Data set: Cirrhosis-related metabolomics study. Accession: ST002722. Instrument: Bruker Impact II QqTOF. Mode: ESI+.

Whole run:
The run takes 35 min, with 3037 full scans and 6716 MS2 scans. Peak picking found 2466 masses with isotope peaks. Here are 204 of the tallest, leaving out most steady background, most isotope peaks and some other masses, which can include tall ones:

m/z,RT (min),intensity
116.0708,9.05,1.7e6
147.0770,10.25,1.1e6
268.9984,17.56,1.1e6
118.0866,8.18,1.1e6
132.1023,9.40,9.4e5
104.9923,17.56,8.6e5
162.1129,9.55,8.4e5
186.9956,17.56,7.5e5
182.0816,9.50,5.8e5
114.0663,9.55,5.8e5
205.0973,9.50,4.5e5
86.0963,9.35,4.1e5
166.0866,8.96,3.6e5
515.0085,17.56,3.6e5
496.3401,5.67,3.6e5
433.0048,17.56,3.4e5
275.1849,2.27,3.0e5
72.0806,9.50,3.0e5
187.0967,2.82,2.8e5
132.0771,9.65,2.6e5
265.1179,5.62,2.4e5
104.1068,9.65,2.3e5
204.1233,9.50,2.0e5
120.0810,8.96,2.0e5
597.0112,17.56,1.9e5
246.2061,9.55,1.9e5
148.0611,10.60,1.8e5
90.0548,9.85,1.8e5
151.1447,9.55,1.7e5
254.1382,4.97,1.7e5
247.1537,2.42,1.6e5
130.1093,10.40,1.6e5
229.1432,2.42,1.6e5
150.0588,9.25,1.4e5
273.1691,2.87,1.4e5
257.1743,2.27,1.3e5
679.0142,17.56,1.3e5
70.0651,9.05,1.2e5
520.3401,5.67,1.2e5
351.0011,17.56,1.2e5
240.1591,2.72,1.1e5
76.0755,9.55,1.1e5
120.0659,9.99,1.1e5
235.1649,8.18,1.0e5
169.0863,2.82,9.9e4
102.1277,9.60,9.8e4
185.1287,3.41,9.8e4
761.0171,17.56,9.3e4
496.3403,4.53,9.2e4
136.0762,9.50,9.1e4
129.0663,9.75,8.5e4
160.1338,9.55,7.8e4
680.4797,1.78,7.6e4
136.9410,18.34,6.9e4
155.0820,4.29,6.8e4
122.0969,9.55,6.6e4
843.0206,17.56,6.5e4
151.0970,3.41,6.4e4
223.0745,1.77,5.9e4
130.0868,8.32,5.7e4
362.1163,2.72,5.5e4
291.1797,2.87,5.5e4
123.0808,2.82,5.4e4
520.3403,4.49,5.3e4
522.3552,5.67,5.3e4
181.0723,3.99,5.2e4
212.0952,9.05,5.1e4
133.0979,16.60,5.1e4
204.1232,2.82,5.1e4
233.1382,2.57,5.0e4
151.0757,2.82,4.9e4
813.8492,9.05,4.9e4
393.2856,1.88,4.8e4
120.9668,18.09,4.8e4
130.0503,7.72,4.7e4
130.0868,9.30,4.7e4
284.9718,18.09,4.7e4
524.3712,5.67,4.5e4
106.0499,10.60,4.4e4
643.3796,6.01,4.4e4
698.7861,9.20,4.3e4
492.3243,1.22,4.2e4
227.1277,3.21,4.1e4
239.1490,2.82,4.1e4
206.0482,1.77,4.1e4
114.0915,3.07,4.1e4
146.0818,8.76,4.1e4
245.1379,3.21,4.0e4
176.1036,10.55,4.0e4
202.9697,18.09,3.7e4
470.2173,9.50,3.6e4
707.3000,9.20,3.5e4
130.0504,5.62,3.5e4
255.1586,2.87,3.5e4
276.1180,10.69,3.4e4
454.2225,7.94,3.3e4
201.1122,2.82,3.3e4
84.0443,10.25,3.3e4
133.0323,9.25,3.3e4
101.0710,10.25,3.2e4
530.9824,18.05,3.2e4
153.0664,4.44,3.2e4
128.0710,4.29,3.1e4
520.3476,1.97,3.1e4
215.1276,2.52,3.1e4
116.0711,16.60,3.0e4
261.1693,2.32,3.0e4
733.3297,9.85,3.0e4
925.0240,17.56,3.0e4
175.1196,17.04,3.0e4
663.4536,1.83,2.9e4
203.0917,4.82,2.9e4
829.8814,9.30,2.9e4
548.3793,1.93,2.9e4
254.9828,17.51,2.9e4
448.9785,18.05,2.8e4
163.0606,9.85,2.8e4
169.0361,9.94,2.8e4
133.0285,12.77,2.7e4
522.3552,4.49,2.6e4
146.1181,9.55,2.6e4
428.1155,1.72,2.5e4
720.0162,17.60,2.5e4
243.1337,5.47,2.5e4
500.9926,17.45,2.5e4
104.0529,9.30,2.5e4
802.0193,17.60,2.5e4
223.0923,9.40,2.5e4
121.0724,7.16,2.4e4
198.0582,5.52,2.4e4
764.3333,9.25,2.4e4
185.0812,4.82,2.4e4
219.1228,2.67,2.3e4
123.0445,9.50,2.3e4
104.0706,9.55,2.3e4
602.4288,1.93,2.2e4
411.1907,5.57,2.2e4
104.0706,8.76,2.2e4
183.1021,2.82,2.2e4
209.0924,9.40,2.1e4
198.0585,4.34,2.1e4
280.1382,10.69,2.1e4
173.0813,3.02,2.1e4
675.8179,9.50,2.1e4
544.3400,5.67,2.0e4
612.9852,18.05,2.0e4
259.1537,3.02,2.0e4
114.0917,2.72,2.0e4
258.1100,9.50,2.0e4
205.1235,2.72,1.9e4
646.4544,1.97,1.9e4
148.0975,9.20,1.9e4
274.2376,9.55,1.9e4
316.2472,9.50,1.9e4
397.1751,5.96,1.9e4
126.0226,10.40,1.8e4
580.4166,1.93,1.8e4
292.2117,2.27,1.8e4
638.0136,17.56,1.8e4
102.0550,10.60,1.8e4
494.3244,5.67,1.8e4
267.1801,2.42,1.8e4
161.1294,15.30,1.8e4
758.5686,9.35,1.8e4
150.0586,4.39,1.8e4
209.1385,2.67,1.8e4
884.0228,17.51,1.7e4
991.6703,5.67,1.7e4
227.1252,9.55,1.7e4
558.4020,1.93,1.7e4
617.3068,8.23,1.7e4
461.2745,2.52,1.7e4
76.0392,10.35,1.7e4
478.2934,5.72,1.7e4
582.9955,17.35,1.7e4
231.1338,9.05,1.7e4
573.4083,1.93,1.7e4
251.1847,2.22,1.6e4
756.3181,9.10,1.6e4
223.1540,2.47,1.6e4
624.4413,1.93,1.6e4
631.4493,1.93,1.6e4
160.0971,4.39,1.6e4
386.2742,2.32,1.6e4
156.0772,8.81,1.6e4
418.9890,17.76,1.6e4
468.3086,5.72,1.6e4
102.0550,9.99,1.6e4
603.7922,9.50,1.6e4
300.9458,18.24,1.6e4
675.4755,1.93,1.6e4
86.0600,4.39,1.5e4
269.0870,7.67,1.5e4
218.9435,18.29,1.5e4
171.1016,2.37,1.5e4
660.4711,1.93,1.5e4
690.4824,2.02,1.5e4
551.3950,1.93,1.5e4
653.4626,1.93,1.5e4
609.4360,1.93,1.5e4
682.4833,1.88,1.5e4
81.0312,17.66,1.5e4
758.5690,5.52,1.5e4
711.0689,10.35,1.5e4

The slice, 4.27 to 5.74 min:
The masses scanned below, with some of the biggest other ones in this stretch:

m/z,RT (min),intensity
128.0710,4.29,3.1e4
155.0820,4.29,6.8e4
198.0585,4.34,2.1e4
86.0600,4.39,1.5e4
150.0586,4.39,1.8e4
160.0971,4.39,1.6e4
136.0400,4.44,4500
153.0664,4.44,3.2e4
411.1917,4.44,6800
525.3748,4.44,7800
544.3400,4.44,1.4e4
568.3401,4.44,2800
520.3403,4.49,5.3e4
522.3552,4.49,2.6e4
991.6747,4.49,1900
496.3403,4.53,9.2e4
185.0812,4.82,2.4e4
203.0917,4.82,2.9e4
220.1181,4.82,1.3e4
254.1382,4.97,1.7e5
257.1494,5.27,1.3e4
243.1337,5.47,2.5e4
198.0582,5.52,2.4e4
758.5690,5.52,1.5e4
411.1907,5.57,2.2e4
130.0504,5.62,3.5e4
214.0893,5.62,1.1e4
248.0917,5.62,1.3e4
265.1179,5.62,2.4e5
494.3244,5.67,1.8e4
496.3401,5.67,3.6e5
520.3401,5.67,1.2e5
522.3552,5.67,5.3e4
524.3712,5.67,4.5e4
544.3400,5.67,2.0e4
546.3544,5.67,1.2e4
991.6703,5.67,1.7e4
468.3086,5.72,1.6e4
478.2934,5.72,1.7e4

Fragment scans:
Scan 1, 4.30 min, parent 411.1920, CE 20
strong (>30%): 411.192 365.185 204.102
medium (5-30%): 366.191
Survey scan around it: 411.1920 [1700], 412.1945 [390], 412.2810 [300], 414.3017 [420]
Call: The ion is C23H27N2O5+. Estimated probability 0.99.
Annotated peaks:
- m/z 204.102 C12H14NO2+
- m/z 365.185 C22H25N2O3+ (CH2O2 lost)
- m/z 411.192 precursor
Ranked candidates for C23H26N2O5 [M+H]+:
- 0.11 COC(=O)CN1C(=O)C(NC(CCc2ccccc2)C(=O)O)CCc2ccccc21 (in silico)
- 0.89 not listed

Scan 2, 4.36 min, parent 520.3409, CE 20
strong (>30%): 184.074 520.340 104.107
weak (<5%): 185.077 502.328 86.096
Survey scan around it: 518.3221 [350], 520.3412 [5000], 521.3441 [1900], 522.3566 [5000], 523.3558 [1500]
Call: [M+H]+ of LPC 18:2, C26H50NO7P (rule-based lipid annotation).
Annotated peaks:
- m/z 104.107 C5H14NO+
- m/z 184.074 C5H15NO4P+
- m/z 520.340 precursor

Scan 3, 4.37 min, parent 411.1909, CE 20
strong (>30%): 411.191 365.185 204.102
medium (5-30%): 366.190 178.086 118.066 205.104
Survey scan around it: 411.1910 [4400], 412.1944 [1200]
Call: Ion C23H27N2O5+, likely [M+H]+ of C23H26N2O5; structure open. Estimated probability 1.00.
Annotated peaks:
- m/z 118.066 C8H8N+
- m/z 178.086 C10H12NO2+
- m/z 204.102 C12H14NO2+
- m/z 365.185 C22H25N2O3+ (CH2O2 lost)
- m/z 411.191 precursor
Ranked candidates for C23H26N2O5 [M+H]+:
- 0.20 COC(=O)CN1C(=O)C(NC(CCc2ccccc2)C(=O)O)CCc2ccccc21 (in silico)
- 0.07 O=C(O)CN1C(=O)C(NC(CCc2ccccc2)C(=O)O)CCCc2ccccc21
- 0.73 not listed

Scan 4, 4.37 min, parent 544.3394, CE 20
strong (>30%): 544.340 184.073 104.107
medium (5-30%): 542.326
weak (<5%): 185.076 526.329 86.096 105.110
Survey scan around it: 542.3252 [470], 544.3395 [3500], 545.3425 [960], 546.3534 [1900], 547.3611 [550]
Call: [M+H]+ of LPC 20:4, C28H50NO7P. Estimated probability 0.90.
Annotated peaks:
- m/z 86.096 C5H12N+
- m/z 104.107 C5H14NO+
- m/z 184.073 C5H15NO4P+
- m/z 526.329 C28H49NO6P+ (H2O lost)
- m/z 544.340 precursor

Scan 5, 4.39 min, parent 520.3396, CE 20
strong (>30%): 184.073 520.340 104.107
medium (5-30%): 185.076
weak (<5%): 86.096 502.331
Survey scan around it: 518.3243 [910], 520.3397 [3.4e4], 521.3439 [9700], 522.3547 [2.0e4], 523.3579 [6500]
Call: lysophosphatidylcholine; LPC 18:2; C26H50NO7P; [M+H]+. Double-bond position and branching are not determined.
Annotated peaks:
- m/z 104.107 C5H14NO+
- m/z 184.073 C5H15NO4P+
- m/z 520.340 precursor

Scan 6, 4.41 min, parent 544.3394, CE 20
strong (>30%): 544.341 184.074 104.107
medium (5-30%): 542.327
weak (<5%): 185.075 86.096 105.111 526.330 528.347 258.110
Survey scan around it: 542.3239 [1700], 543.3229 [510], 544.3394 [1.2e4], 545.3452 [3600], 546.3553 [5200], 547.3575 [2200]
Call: Probably LPC 20:4, C28H50NO7P, as [M+H]+. Estimated probability 0.87.
Annotated peaks:
- m/z 86.096 C5H12N+
- m/z 104.107 C5H14NO+
- m/z 184.074 C5H15NO4P+
- m/z 526.330 C28H49NO6P+ (H2O lost)
- m/z 544.341 precursor

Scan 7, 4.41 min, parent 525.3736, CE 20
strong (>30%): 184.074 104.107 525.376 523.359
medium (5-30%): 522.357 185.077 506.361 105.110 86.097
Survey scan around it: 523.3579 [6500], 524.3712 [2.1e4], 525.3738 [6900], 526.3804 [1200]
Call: The ion is C26H55NO7P+. What was isolated is the M+1 isotope of that ion. Estimated probability 0.98.

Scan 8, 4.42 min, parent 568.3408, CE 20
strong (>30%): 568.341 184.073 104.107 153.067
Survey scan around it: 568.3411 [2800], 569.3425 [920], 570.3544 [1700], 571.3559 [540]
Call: A weak lead: LPC 22:6, C30H50NO7P, [M+H]+. Estimated probability 0.68.
Annotated peaks:
- m/z 104.107 C5H14NO+
- m/z 153.067 C5H14O3P+
- m/z 184.073 C5H15NO4P+
- m/z 568.341 precursor

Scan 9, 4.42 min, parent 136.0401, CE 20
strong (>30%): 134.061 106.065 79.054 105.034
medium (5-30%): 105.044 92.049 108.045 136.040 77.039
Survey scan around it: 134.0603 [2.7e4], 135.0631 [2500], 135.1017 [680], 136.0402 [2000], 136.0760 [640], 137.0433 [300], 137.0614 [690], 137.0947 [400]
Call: Tentative composition C7H6NO2+. This scan alone may not settle the call. Much of the strong signal is not assigned to this ion.

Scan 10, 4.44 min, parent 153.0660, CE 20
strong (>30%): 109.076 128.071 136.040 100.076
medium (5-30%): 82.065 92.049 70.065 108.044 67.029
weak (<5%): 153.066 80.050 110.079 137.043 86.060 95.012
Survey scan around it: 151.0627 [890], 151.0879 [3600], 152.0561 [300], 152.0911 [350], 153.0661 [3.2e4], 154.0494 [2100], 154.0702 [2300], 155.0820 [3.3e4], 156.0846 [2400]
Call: The ion is C7H9N2O2+. Estimated probability 1.00.
Annotated peaks:
- m/z 67.029 C3H3N2+ (C4H6O2 lost)
- m/z 70.065 C4H8N+ (C3HNO2 lost)
- m/z 80.050 C5H6N+ (C2H3NO2 lost)
- m/z 82.065 C5H8N+ (C2HNO2 lost)
- m/z 92.049 C6H6N+ (CH3NO2 lost)
- m/z 108.044 C6H6NO+ (CH3NO lost)
- m/z 109.076 C6H9N2+ (CO2 lost)
- m/z 136.040 C7H6NO2+ (NH3 lost)
- m/z 153.066 precursor

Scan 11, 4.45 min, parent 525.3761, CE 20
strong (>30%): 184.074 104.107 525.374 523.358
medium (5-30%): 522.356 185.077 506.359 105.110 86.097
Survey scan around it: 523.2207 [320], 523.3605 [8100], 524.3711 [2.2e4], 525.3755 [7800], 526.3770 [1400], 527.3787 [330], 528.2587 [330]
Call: The ion is C26H55NO7P+. What was isolated is the M+1 isotope of that ion. Estimated probability 0.98.

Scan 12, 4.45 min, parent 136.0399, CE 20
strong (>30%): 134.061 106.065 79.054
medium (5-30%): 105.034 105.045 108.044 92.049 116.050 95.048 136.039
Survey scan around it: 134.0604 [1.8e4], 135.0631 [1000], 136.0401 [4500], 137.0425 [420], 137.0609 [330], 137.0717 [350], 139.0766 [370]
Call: Comes out with scan 10, which has this ion among its fragments, so it may be a piece broken off in the ion source. From this scan alone: Tentative composition C7H6NO2+. This scan alone may not settle the call. Much of the strong signal is not assigned to this ion.

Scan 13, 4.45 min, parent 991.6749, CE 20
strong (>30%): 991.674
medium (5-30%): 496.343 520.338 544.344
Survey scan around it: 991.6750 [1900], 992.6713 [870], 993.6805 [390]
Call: The ion is C48H101N2O14P2+. This scan alone may not settle the call.

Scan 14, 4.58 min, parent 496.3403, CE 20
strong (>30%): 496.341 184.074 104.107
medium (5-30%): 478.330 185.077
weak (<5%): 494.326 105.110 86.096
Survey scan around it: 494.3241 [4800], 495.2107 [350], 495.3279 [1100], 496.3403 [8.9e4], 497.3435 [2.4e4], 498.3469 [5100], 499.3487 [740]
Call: Lipid: LPC 16:0 (C24H50NO7P, [M+H]+).
Annotated peaks:
- m/z 104.107 C5H14NO+
- m/z 184.074 C5H15NO4P+
- m/z 478.330 C24H49NO6P+ (H2O lost)
- m/z 496.341 precursor

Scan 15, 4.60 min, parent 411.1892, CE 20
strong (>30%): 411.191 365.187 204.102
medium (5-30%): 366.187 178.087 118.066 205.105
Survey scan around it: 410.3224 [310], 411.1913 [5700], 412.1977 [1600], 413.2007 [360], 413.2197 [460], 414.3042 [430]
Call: Ion C23H27N2O5+, likely [M+H]+ of C23H26N2O5; structure open. Estimated probability 1.00.
Annotated peaks:
- m/z 118.066 C8H8N+
- m/z 178.087 C10H12NO2+
- m/z 204.102 C12H14NO2+
- m/z 365.187 C22H25N2O3+ (CH2O2 lost)
- m/z 411.191 precursor
Ranked candidates for C23H26N2O5 [M+H]+:
- 0.20 COC(=O)CN1C(=O)C(NC(CCc2ccccc2)C(=O)O)CCc2ccccc21 (in silico)
- 0.07 O=C(O)CN1C(=O)C(NC(CCc2ccccc2)C(=O)O)CCCc2ccccc21
- 0.73 not listed

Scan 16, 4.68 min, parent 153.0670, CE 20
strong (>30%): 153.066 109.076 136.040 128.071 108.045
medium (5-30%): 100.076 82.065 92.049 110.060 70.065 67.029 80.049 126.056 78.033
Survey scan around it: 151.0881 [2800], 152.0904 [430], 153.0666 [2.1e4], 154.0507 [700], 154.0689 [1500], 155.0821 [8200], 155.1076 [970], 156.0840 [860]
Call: [M+H]+ of C7H8N2O2; best candidate, uncertain: N1-Methyl-4-pyridone-3-carboxamide, Cn1ccc(=O)c(C(N)=O)c1. Estimated probability 0.69. Class: Pyridines and derivatives.
Annotated peaks:
- m/z 67.029 C3H3N2+ (C4H6O2 lost)
- m/z 70.065 C4H8N+ (C3HNO2 lost)
- m/z 78.033 C5H4N+ (C2H5NO2 lost)
- m/z 80.049 C5H6N+ (C2H3NO2 lost)
- m/z 82.065 C5H8N+ (C2HNO2 lost)
- m/z 92.049 C6H6N+ (CH3NO2 lost)
- m/z 108.045 C6H6NO+ (CH3NO lost)
- m/z 109.076 C6H9N2+ (CO2 lost)
- m/z 110.060 C6H8NO+ (HNCO lost)
- m/z 126.056 C6H8NO2+ (HCN lost)
- m/z 136.040 C7H6NO2+ (NH3 lost)
- m/z 153.066 precursor
Ranked candidates for C7H8N2O2 [M+H]+:
- 0.69 N1-Methyl-4-pyridone-3-carboxamide, Cn1ccc(=O)c(C(N)=O)c1
- 0.04 3,4-Diaminobenzoic acid, Nc1ccc(C(=O)O)cc1N
- 0.27 not listed

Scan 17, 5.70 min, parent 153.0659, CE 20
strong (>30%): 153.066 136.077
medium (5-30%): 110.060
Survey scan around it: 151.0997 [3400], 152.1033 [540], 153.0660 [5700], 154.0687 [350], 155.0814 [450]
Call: The ion is C7H9N2O2+. This scan alone may not settle the call.

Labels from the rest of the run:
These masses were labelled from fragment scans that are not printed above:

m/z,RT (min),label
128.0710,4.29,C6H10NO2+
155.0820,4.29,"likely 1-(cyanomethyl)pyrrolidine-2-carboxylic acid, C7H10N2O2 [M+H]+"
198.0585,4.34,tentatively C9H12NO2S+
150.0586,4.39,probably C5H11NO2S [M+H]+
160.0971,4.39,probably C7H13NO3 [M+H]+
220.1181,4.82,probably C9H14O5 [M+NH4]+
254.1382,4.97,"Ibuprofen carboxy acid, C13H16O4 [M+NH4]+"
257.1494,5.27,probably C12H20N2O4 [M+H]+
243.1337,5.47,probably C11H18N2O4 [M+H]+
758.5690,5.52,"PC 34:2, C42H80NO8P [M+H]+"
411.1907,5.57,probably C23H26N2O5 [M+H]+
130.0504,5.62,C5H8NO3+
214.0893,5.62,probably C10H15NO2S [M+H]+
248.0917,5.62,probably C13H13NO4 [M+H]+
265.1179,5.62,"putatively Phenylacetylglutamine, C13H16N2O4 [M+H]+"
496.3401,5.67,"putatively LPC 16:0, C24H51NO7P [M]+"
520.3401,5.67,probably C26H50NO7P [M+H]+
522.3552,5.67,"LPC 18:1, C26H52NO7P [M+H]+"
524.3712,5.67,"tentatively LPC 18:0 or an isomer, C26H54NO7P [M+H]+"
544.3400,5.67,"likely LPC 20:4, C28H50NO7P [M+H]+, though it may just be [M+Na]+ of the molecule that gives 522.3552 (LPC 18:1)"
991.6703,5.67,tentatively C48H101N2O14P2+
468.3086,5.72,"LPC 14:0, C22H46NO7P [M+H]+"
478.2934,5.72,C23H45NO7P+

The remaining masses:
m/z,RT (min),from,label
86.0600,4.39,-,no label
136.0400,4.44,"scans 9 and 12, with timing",probably [M+H-NH3]+ of the molecule that gives 153.0664 (tentatively N1-Methyl-4-pyridone-3-carboxamide)
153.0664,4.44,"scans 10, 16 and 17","tentatively N1-Methyl-4-pyridone-3-carboxamide, C7H8N2O2 [M+H]+"
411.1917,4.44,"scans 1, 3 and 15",probably C23H26N2O5 [M+H]+
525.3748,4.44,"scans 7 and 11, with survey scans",probably an isotope peak of 524.3716
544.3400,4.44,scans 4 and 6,"LPC 20:4, C28H50NO7P [M+H]+"
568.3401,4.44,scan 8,"tentatively LPC 22:6, C30H50NO7P [M+H]+"
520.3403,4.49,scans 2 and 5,"LPC 18:2, C26H50NO7P [M+H]+"
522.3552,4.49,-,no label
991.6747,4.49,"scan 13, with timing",probably [2M+H]+ of the molecule that gives 496.3403 (LPC 16:0)
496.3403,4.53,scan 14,"LPC 16:0, C24H50NO7P [M+H]+"
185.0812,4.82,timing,probably [M+H-H2O]+ of the molecule that gives 220.1181 (C9H14O5)
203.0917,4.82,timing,probably [M+H]+ of the molecule that gives 220.1181 (C9H14O5)
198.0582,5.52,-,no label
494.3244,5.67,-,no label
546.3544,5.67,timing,probably [M+Na]+ of the molecule that gives 524.3712 (tentatively LPC 18:0 or an isomer)

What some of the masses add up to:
- At 4.44 min, 2 masses probably come from one molecule, tentatively N1-Methyl-4-pyridone-3-carboxamide (C7H8N2O2): 153.0664 [M+H]+ and 136.0400 [M+H-NH3]+.
- At 4.53 min, 2 masses probably come from one molecule, LPC 16:0 (C24H50NO7P): 496.3403 [M+H]+ and 991.6747 [2M+H]+.
- At 4.82 min, 3 masses probably come from one molecule, C9H14O5: 220.1181 [M+NH4]+, 203.0917 [M+H]+ and 185.0812 [M+H-H2O]+.
- At 5.67 min, 2 masses probably come from one molecule, tentatively LPC 18:0 or an isomer (C26H54NO7P): 524.3712 [M+H]+ and 546.3544 [M+Na]+.